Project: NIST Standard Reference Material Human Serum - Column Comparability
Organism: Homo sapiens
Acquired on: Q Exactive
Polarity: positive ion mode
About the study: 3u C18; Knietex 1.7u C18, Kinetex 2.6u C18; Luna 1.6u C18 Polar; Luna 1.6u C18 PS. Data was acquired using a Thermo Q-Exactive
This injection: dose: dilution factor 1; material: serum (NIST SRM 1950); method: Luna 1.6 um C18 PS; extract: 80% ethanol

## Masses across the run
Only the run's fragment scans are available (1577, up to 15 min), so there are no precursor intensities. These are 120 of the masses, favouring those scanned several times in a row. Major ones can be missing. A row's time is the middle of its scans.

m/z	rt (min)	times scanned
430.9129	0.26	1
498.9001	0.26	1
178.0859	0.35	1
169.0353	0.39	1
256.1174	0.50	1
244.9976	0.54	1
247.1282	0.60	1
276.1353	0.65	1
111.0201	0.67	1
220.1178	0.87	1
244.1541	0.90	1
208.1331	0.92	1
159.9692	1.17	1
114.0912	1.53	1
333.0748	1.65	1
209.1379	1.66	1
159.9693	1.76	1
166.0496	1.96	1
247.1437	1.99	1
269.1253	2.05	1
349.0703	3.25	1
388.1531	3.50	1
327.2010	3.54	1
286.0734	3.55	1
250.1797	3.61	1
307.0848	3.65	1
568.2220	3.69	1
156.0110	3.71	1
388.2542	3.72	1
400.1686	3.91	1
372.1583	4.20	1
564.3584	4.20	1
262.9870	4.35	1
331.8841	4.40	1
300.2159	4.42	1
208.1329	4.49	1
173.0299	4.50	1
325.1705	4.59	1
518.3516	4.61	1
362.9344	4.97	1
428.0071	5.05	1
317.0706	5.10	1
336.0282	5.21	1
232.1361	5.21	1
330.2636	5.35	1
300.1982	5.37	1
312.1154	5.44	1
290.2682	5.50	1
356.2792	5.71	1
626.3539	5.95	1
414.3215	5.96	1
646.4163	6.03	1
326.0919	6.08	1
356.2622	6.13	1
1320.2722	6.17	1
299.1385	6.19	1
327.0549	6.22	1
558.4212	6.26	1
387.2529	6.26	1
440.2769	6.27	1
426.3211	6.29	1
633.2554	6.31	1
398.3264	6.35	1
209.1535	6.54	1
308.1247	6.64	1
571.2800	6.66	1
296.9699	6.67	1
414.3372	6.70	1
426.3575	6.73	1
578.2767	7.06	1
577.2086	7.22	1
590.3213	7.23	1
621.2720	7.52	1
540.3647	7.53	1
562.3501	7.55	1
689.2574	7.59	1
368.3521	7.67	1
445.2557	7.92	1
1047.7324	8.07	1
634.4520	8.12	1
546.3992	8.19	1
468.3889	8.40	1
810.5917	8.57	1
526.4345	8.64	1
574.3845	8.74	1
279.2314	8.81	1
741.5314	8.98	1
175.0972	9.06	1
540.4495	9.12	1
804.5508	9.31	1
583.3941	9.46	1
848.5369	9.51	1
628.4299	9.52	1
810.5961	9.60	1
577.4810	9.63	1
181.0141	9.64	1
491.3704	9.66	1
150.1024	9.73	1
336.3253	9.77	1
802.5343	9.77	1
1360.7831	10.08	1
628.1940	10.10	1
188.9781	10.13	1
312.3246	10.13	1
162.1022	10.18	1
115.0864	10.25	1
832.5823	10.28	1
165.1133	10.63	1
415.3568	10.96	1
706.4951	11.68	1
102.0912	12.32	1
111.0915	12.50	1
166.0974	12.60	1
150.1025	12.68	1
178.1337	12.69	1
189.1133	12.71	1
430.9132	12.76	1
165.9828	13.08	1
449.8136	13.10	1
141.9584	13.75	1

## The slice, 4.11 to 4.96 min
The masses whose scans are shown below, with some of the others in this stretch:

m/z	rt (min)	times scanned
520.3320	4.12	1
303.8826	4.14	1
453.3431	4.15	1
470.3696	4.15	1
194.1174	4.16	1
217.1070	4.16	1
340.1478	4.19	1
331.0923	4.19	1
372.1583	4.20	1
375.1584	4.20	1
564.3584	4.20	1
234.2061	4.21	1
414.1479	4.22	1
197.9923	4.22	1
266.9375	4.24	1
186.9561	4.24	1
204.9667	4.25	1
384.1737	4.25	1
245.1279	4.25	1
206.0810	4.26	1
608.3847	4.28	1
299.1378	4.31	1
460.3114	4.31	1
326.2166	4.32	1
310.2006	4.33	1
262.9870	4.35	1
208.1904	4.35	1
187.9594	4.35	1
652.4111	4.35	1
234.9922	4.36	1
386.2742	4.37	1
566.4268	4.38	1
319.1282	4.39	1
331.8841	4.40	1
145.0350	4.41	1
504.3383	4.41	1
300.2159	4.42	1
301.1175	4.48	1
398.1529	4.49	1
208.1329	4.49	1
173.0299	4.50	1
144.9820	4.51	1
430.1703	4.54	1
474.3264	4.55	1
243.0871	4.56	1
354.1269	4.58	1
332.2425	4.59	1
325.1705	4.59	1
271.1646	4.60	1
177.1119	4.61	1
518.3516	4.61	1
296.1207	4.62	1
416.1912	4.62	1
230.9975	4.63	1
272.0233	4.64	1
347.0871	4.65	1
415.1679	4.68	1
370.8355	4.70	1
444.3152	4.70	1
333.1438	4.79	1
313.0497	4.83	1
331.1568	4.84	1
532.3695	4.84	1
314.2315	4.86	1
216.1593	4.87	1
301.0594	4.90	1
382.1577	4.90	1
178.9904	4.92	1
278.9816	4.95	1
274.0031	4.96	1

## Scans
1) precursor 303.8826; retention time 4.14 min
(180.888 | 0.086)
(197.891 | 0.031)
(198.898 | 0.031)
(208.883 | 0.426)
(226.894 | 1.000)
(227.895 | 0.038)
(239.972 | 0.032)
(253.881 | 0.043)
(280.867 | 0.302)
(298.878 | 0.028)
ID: Reads as inorganic or metal-containing ion.

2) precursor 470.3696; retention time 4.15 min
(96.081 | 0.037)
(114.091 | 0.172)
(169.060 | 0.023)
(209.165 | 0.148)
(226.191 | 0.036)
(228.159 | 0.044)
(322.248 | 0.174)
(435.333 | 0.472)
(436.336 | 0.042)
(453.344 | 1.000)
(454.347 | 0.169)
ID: Tentatively O=C1CCCCCNC(=O)CCCCCNC(=O)CCCCCNC(=O)CCCCCN1 (C24H44N4O4, [M+NH4]+).
Assigned peaks: 114.091: C6H12NO+; 209.165: C12H21N2O+; 228.159: C12H22NO3+; 322.248: C18H32N3O2+ loss of C6H16N2O2; 435.333: C24H43N4O3+ loss of H2O + NH3; 453.344: C24H45N4O4+ loss of NH3
Chance of each structure for C24H44N4O4 [M+NH4]+: 0.61 O=C1CCCCCNC(=O)CCCCCNC(=O)CCCCCNC(=O)CCCCCN1; 0.39 not listed

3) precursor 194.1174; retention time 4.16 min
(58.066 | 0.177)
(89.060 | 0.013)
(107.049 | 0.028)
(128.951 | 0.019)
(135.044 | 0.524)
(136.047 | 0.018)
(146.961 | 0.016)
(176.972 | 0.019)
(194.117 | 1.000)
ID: C11H16NO2+; most likely C11H16NO2 as [M]+. No structure assigned.
Assigned peaks: 58.066: C3H8N+ loss of C8H8O2; 107.049: C7H7O+ loss of C4H9NO; 135.044: C8H7O2+ loss of C3H9N; 194.117: precursor
Chance of each structure for C11H16NO2 [M]+: 0.55 (4-carboxyphenyl)methyl-trimethylazanium, C[N+](C)(C)Cc1ccc(C(=O)O)cc1; 0.06 (3-carboxyphenyl)methyl-trimethylazanium, C[N+](C)(C)Cc1cccc(C(=O)O)c1; 0.39 not listed

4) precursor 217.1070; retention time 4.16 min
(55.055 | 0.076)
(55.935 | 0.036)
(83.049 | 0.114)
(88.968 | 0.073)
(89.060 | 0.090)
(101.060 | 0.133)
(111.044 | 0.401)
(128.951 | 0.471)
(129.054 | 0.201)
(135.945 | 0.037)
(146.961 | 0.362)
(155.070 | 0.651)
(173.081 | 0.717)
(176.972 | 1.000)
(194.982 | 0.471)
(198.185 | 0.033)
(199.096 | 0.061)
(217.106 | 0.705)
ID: Best ion formula, uncertain: C10H17O5+. A better scan would help confirm this.

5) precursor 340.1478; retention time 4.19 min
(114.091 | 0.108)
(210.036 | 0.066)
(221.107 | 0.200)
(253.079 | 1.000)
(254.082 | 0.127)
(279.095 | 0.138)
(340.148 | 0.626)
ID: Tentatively Quetiapine Hydroxy Impurity, OCCN1CCN(C2=Nc3ccccc3Sc3ccccc32)CC1 (C19H21N3OS, [M+H]+).
Assigned peaks: 114.091: C6H12NO+; 221.107: C15H13N2+ loss of C4H9NOS; 253.079: C15H13N2S+ loss of C4H9NO; 279.095: C17H15N2S+ loss of C2H7NO; 340.148: precursor
Chance of each structure for C19H21N3OS [M+H]+: 0.70 Quetiapine Hydroxy Impurity, OCCN1CCN(C2=Nc3ccccc3Sc3ccccc32)CC1; 0.03 [CH2-][S+]1C2=C(C=C=C2)C(N2CCN(CCO)CC2)=Nc2ccccc21 (in silico); 0.27 not listed

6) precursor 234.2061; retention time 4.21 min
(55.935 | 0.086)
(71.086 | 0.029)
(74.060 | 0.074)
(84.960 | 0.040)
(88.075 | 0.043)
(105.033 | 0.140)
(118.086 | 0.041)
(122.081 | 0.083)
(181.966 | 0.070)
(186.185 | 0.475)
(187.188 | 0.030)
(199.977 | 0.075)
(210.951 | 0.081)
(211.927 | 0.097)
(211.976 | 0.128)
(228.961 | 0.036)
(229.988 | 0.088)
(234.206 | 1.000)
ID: C12H28NO3+; most likely C12H27NO3 as [M+H]+. No structure assigned.

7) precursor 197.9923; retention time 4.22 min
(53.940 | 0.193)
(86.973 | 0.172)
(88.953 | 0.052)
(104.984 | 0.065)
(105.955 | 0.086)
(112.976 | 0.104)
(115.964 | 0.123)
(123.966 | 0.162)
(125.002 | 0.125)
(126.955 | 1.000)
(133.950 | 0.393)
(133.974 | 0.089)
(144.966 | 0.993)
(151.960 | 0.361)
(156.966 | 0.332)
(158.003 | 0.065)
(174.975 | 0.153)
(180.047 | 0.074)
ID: Reads as inorganic or metal-containing ion.

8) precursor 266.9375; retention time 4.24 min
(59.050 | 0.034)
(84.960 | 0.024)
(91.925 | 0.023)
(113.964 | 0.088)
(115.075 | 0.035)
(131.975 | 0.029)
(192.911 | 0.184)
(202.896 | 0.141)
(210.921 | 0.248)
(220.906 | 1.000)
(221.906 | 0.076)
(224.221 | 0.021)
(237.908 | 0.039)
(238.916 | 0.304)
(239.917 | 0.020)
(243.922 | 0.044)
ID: Reads as inorganic or metal-containing ion.

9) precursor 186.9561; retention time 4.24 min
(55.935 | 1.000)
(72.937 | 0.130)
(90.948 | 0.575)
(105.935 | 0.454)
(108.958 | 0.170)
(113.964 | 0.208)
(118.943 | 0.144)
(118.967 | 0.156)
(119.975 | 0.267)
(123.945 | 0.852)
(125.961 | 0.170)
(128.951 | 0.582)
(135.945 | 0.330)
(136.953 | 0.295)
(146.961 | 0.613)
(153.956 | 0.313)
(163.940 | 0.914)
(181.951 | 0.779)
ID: Reads as inorganic or metal-containing ion.

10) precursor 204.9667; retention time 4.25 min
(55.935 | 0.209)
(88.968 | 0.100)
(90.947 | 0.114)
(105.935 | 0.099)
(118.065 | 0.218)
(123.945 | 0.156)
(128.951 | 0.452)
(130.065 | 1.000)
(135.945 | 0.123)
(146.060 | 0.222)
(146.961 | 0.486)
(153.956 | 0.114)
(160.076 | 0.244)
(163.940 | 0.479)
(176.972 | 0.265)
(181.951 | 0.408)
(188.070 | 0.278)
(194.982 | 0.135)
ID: Reads as inorganic or metal-containing ion.

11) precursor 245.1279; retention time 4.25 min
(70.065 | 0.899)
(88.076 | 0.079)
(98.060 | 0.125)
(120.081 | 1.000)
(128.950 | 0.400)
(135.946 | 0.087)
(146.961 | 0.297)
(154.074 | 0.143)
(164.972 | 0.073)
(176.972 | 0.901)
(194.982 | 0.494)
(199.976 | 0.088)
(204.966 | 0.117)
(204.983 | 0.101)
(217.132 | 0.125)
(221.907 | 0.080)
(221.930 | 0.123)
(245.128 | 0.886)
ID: Tentatively cyclo(L-Phe-D-Pro), O=C1NC(Cc2ccccc2)C(=O)N2CCCC12 or a related isomer (C14H16N2O2, [M+H]+).

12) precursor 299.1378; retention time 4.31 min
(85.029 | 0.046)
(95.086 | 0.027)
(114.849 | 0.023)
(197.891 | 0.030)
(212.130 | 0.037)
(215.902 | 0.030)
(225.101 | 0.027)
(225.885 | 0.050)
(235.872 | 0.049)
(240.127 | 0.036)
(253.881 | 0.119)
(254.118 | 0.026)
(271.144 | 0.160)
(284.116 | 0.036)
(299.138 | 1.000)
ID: Neutral losses: CO to 271.144, CH3NO to 254.118. Fragments with one fitting formula: 95.086 C7H11+, 85.029 C4H5O2+.

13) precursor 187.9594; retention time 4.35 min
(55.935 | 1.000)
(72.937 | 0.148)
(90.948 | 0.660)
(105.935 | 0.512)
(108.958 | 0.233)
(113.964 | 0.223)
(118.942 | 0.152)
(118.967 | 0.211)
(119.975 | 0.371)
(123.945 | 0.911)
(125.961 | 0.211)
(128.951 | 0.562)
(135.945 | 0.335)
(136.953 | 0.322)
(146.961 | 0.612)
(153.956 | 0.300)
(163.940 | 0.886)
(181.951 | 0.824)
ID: Reads as inorganic or metal-containing ion.

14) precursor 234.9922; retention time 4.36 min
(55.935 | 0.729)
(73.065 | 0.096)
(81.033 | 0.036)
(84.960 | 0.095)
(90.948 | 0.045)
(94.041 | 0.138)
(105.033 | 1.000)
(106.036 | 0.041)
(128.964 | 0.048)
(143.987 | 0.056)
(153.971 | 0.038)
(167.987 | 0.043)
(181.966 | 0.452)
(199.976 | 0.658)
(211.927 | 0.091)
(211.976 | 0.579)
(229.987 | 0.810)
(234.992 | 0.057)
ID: Reads as inorganic or metal-containing ion.

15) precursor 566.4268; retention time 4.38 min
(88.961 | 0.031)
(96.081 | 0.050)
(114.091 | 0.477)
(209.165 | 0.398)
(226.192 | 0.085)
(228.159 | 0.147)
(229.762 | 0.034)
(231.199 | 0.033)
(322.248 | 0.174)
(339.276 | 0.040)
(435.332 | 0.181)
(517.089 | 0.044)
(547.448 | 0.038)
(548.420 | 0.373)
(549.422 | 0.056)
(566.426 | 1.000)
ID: Tentatively O=C1CCCCCNC(=O)CCCCCNC(=O)CCCCCNC(=O)CCCCCNC(=O)CCCCCN1 (C30H55N5O5, [M+H]+).
Assigned peaks: 96.081: C6H10N+; 114.091: C6H12NO+; 209.165: C12H21N2O+; 226.192: C12H24N3O+; 228.159: C12H22NO3+; 322.248: C18H32N3O2+; 435.332: C24H43N4O3+ loss of C6H13NO2; 566.426: precursor
Chance of each structure for C30H55N5O5 [M+H]+: 0.57 O=C1CCCCCNC(=O)CCCCCNC(=O)CCCCCNC(=O)CCCCCNC(=O)CCCCCN1; 0.43 not listed

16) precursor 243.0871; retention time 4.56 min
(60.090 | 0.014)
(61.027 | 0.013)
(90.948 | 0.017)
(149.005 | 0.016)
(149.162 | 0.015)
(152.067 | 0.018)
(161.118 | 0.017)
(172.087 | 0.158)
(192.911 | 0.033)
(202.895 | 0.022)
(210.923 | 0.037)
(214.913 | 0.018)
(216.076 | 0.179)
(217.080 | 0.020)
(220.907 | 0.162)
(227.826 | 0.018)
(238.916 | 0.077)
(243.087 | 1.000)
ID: Best ion formula, uncertain: C12H11N4O2+. A better scan would help confirm this.

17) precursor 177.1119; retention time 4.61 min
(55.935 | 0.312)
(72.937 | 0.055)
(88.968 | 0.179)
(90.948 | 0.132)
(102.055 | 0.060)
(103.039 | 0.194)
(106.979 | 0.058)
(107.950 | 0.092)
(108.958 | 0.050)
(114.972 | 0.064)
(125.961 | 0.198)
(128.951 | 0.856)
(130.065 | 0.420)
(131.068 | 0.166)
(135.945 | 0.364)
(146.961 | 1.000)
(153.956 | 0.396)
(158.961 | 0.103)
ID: Reads as inorganic or metal-containing ion.

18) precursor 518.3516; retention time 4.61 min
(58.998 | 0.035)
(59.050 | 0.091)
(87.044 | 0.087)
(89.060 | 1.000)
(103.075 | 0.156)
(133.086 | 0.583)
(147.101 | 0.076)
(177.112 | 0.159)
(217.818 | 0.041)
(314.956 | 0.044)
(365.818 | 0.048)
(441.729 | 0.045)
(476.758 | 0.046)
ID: C23H52NO11+; most likely C23H48O11 as [M+NH4]+. No structure assigned. Likely class: Organooxygen compounds.
Assigned peaks: 59.050: C3H7O+; 87.044: C4H7O2+; 89.060: C4H9O2+; 103.075: C5H11O2+; 133.086: C6H13O3+; 147.101: C7H15O3+; 177.112: C8H17O4+

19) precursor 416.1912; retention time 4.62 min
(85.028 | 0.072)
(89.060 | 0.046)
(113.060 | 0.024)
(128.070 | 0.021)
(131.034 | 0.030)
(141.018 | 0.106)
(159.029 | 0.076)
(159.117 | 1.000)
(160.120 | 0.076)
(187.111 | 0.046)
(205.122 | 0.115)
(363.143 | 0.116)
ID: C19H30NO9+; most likely C19H26O9 as [M+NH4]+. No structure assigned.
Assigned peaks: 85.028: C4H5O2+; 89.060: C4H9O2+; 141.018: C6H5O4+; 159.029: C6H7O5+; 159.117: C12H15+; 187.111: C13H15O+; 205.122: C13H17O2+; 363.143: C19H23O7+ loss of 2 H2O + NH3

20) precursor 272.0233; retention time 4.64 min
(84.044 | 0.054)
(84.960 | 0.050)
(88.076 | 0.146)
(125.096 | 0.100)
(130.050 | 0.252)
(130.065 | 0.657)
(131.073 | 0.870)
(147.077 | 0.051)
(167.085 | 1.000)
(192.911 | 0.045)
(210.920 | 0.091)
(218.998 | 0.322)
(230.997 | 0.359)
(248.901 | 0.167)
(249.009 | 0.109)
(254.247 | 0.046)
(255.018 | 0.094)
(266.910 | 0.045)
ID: Fragments with one fitting formula: 130.065 C9H8N+, 130.050 C5H8NO3+, 84.044 C4H6NO+.

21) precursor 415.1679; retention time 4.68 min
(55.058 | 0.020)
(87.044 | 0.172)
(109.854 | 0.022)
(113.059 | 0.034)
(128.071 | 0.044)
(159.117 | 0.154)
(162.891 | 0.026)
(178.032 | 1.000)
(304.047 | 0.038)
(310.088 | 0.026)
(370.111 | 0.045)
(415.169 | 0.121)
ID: [M+H]+ of C22H26N2O4S: Diltiazem, COc1ccc(C2Sc3ccccc3N(CCN(C)C)C(=O)C2OC(C)=O)cc1.
Assigned peaks: 87.044: C4H7O2+; 128.071: C6H10NO2+; 159.117: C12H15+; 178.032: C9H8NOS+; 370.111: C20H20NO4S+ loss of C2H7N; 415.169: precursor
Chance of each structure for C22H26N2O4S [M+H]+: 0.96 Diltiazem, COc1ccc(C2Sc3ccccc3N(CCN(C)C)C(=O)C2OC(C)=O)cc1; 0.04 not listed

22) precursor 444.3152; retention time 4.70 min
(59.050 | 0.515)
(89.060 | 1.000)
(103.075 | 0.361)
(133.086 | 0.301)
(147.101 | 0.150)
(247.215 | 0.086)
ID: C20H46NO9+; most likely C20H42O9 as [M+NH4]+. No structure assigned.
Assigned peaks: 59.050: C3H7O+; 89.060: C4H9O2+; 103.075: C5H11O2+; 133.086: C6H13O3+; 147.101: C7H15O3+

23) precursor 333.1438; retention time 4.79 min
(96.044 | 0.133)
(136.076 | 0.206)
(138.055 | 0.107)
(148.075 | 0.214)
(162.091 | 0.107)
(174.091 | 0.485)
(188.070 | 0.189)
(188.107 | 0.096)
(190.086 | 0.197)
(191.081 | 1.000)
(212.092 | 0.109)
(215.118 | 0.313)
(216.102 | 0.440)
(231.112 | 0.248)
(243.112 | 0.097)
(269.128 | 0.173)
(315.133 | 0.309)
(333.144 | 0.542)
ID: C17H21N2O5+; most likely C17H20N2O5 as [M+H]+. No structure assigned.
Assigned peaks: 96.044: C5H6NO+; 136.076: C8H10NO+ loss of C9H11NO4; 138.055: C7H8NO2+ loss of C10H13NO3; 148.075: C9H10NO+ loss of C8H11NO4; 162.091: C10H12NO+ loss of C7H9NO4; 174.091: C11H12NO+ loss of C6H9NO4; 188.070: C11H10NO2+ loss of C6H11NO3; 188.107: C12H14NO+ loss of C5H7NO4; 190.086: C11H12NO2+ loss of C6H9NO3; 191.081: C10H11N2O2+ loss of C7H10O3; 212.092: C10H14NO4+ loss of C7H7NO; 215.118: C13H15N2O+ loss of C4H6O4; 216.102: C13H14NO2+ loss of C4H7NO3; 231.112: C13H15N2O2+ loss of C4H6O3; 243.112: C14H15N2O2+ loss of C3H6O3; 269.128: C16H17N2O2+ loss of CH2O2 + H2O; 315.133: C17H19N2O4+ loss of H2O; 333.144: precursor

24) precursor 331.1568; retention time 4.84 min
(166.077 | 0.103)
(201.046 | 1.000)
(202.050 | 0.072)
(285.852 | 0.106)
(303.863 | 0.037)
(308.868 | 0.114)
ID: [M+H]+ of C19H23ClN2O, probably 2-[4-[(4-chlorophenyl)-phenylmethyl]piperazin-1-yl]ethanol, OCCN1CCN(C(c2ccccc2)c2ccc(Cl)cc2)CC1.
Assigned peaks: 166.077: C13H10+•; 201.046: C13H10Cl+ loss of C6H14N2O
Chance of each structure for C19H23ClN2O [M+H]+: 0.72 2-[4-[(4-chlorophenyl)-phenylmethyl]piperazin-1-yl]ethanol, OCCN1CCN(C(c2ccccc2)c2ccc(Cl)cc2)CC1; 0.28 not listed

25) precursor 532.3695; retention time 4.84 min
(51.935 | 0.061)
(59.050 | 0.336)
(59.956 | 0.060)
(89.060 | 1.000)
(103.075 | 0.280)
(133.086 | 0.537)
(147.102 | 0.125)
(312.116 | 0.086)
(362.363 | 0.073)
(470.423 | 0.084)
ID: C24H54NO11+; most likely C24H50O11 as [M+NH4]+. No structure assigned. Likely class: Organooxygen compounds.
Assigned peaks: 59.050: C3H7O+; 89.060: C4H9O2+; 103.075: C5H11O2+; 133.086: C6H13O3+; 147.102: C7H15O3+
Chance of each structure for C24H50O11 [M+NH4]+: 0.17 COCCOCCOCCOCCOCCOCCOCCOCCOCCOCCOC(C)C; 0.83 not listed

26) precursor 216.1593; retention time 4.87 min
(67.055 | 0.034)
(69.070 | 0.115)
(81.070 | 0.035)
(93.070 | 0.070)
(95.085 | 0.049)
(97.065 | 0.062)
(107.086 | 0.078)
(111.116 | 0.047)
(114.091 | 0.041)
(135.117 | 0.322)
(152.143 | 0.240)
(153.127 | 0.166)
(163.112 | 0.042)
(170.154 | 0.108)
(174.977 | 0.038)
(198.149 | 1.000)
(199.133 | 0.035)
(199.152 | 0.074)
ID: Level 3: related to the [M+H]+ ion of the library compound, CCCC(C)CC(CN)CC(=O)O, with +CO (+27.9949 Da). Ion C11H22NO3+, neutral C11H21NO3. The formula is firmer than the structure.
Assigned peaks: 67.055: C5H7+ loss of C6H15NO3; 69.070: C5H9+ loss of C6H13NO3; 81.070: C6H9+ loss of C5H13NO3; 93.070: C7H9+; 95.085: C7H11+ loss of C4H11NO3; 97.065: C6H9O+ loss of C5H13NO2; 107.086: C8H11+; 111.116: C8H15+ loss of C3H7NO3; 135.117: C10H15+; 152.143: C10H18N+ loss of CH2O2 + H2O; 153.127: C10H17O+ loss of CH5NO2; 163.112: C11H15O+ loss of 2 H2O + NH3; 170.154: C10H20NO+ loss of CH2O2; 198.149: C11H20NO2+ loss of H2O; 199.133: C11H19O3+ loss of NH3

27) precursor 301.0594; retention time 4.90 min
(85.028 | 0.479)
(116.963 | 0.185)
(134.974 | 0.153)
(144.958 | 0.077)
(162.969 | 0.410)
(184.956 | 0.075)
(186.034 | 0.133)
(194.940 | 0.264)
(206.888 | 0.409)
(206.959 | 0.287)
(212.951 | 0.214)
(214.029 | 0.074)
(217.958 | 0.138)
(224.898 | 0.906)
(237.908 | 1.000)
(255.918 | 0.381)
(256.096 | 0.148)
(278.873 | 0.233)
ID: Reads as inorganic or metal-containing ion.

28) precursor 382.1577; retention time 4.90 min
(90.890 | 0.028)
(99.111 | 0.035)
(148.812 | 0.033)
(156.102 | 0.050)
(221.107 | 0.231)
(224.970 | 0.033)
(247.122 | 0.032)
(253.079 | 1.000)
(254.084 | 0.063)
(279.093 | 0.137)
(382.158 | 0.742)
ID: C21H24N3O2S+; most likely C21H23N3O2S as [M+H]+. No structure assigned.
Assigned peaks: 156.102: C8H14NO2+; 221.107: C15H13N2+ loss of C6H11NO2S; 253.079: C15H13N2S+ loss of C6H11NO2; 382.158: precursor

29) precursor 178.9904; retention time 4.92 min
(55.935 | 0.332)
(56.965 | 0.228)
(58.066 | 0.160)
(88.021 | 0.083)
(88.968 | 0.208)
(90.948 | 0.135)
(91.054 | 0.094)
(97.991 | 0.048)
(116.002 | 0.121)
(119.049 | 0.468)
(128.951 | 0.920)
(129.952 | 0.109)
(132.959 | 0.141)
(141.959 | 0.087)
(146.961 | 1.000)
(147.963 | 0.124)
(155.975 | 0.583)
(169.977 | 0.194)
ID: Reads as inorganic or metal-containing ion.

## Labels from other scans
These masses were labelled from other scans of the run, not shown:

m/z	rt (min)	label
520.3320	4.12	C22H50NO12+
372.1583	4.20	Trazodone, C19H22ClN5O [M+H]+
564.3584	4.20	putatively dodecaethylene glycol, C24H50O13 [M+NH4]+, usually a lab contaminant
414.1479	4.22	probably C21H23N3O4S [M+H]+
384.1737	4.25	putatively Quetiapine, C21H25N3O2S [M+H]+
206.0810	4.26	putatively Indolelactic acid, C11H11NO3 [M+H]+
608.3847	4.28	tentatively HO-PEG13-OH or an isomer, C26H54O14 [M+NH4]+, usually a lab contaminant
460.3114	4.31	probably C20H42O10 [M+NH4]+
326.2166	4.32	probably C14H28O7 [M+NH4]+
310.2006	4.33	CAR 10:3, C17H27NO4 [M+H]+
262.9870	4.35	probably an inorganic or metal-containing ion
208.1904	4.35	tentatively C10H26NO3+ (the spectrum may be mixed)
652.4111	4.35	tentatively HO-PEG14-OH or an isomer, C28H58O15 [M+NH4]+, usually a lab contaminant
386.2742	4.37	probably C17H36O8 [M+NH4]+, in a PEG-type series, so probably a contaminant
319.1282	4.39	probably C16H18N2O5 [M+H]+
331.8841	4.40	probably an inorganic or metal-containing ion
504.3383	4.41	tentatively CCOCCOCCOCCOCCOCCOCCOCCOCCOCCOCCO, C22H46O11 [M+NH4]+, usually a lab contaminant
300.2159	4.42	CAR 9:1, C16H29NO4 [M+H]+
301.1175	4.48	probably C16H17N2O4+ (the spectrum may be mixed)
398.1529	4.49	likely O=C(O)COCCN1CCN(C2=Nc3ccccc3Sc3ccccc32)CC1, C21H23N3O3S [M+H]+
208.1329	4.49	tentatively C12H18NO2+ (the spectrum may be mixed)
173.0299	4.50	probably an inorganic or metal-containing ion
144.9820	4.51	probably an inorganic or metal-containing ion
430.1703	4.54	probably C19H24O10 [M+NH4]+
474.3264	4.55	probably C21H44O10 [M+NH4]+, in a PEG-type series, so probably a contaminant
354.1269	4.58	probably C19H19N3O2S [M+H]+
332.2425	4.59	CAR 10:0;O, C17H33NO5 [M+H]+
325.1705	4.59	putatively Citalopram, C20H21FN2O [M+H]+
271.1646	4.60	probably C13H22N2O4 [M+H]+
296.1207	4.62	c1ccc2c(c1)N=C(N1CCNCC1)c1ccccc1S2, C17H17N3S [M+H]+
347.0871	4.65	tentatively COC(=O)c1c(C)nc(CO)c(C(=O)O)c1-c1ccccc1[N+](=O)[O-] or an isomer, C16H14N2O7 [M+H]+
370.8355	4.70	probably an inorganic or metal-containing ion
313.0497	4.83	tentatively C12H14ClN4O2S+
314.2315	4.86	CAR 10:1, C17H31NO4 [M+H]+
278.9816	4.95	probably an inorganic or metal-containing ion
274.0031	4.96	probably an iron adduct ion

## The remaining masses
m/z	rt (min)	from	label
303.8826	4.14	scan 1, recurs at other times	probably an inorganic or metal-containing ion (perhaps background, or a peak's tail)
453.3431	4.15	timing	probably [M+H]+ of the molecule that gives 470.3696 (tentatively O=C1CCCCCNC(=O)CCCCCNC(=O)CCCCCNC(=O)CCCCCN1), usually a lab contaminant
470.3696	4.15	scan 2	tentatively O=C1CCCCCNC(=O)CCCCCNC(=O)CCCCCNC(=O)CCCCCN1, C24H44N4O4 [M+NH4]+, usually a lab contaminant
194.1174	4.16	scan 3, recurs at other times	probably C11H16NO2 [M]+ (perhaps background, or a peak's tail)
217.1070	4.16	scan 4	tentatively C10H17O5+
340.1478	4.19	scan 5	tentatively Quetiapine Hydroxy Impurity, C19H21N3OS [M+H]+
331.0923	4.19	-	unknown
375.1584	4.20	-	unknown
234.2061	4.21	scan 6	probably C12H27NO3 [M+H]+
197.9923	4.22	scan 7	probably an inorganic or metal-containing ion
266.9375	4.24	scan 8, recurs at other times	probably an inorganic or metal-containing ion (perhaps background, or a peak's tail)
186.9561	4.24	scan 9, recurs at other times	probably an inorganic or metal-containing ion (perhaps background, or a peak's tail)
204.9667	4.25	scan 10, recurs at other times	probably an inorganic or metal-containing ion (perhaps background, or a peak's tail)
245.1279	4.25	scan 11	tentatively cyclo(L-Phe-D-Pro) or an isomer, C14H16N2O2 [M+H]+
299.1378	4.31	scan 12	unknown
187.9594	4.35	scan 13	probably an inorganic or metal-containing ion
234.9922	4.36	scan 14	probably an inorganic or metal-containing ion
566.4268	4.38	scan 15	tentatively O=C1CCCCCNC(=O)CCCCCNC(=O)CCCCCNC(=O)CCCCCNC(=O)CCCCCN1, C30H55N5O5 [M+H]+, usually a lab contaminant
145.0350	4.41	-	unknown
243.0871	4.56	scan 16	tentatively C12H11N4O2+
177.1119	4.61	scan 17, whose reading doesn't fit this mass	unknown
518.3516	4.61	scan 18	probably C23H48O11 [M+NH4]+, in a PEG-type series, so probably a contaminant
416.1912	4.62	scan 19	probably C19H26O9 [M+NH4]+
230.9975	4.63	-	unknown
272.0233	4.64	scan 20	unknown
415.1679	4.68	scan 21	Diltiazem, C22H26N2O4S [M+H]+
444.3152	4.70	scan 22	probably C20H42O9 [M+NH4]+
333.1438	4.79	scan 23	probably C17H20N2O5 [M+H]+
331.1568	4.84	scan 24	likely 2-[4-[(4-chlorophenyl)-phenylmethyl]piperazin-1-yl]ethanol, C19H23ClN2O [M+H]+
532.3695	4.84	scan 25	probably C24H50O11 [M+NH4]+
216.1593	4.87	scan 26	probably C11H21NO3 [M+H]+
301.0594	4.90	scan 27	probably an inorganic or metal-containing ion
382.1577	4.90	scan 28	probably C21H23N3O2S [M+H]+
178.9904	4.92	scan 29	probably an inorganic or metal-containing ion

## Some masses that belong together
- At 4.15 min, 2 masses probably come from one molecule, tentatively O=C1CCCCCNC(=O)CCCCCNC(=O)CCCCCNC(=O)CCCCCN1 (C24H44N4O4), usually a lab contaminant: 470.3696 [M+NH4]+ and 453.3431 [M+H]+.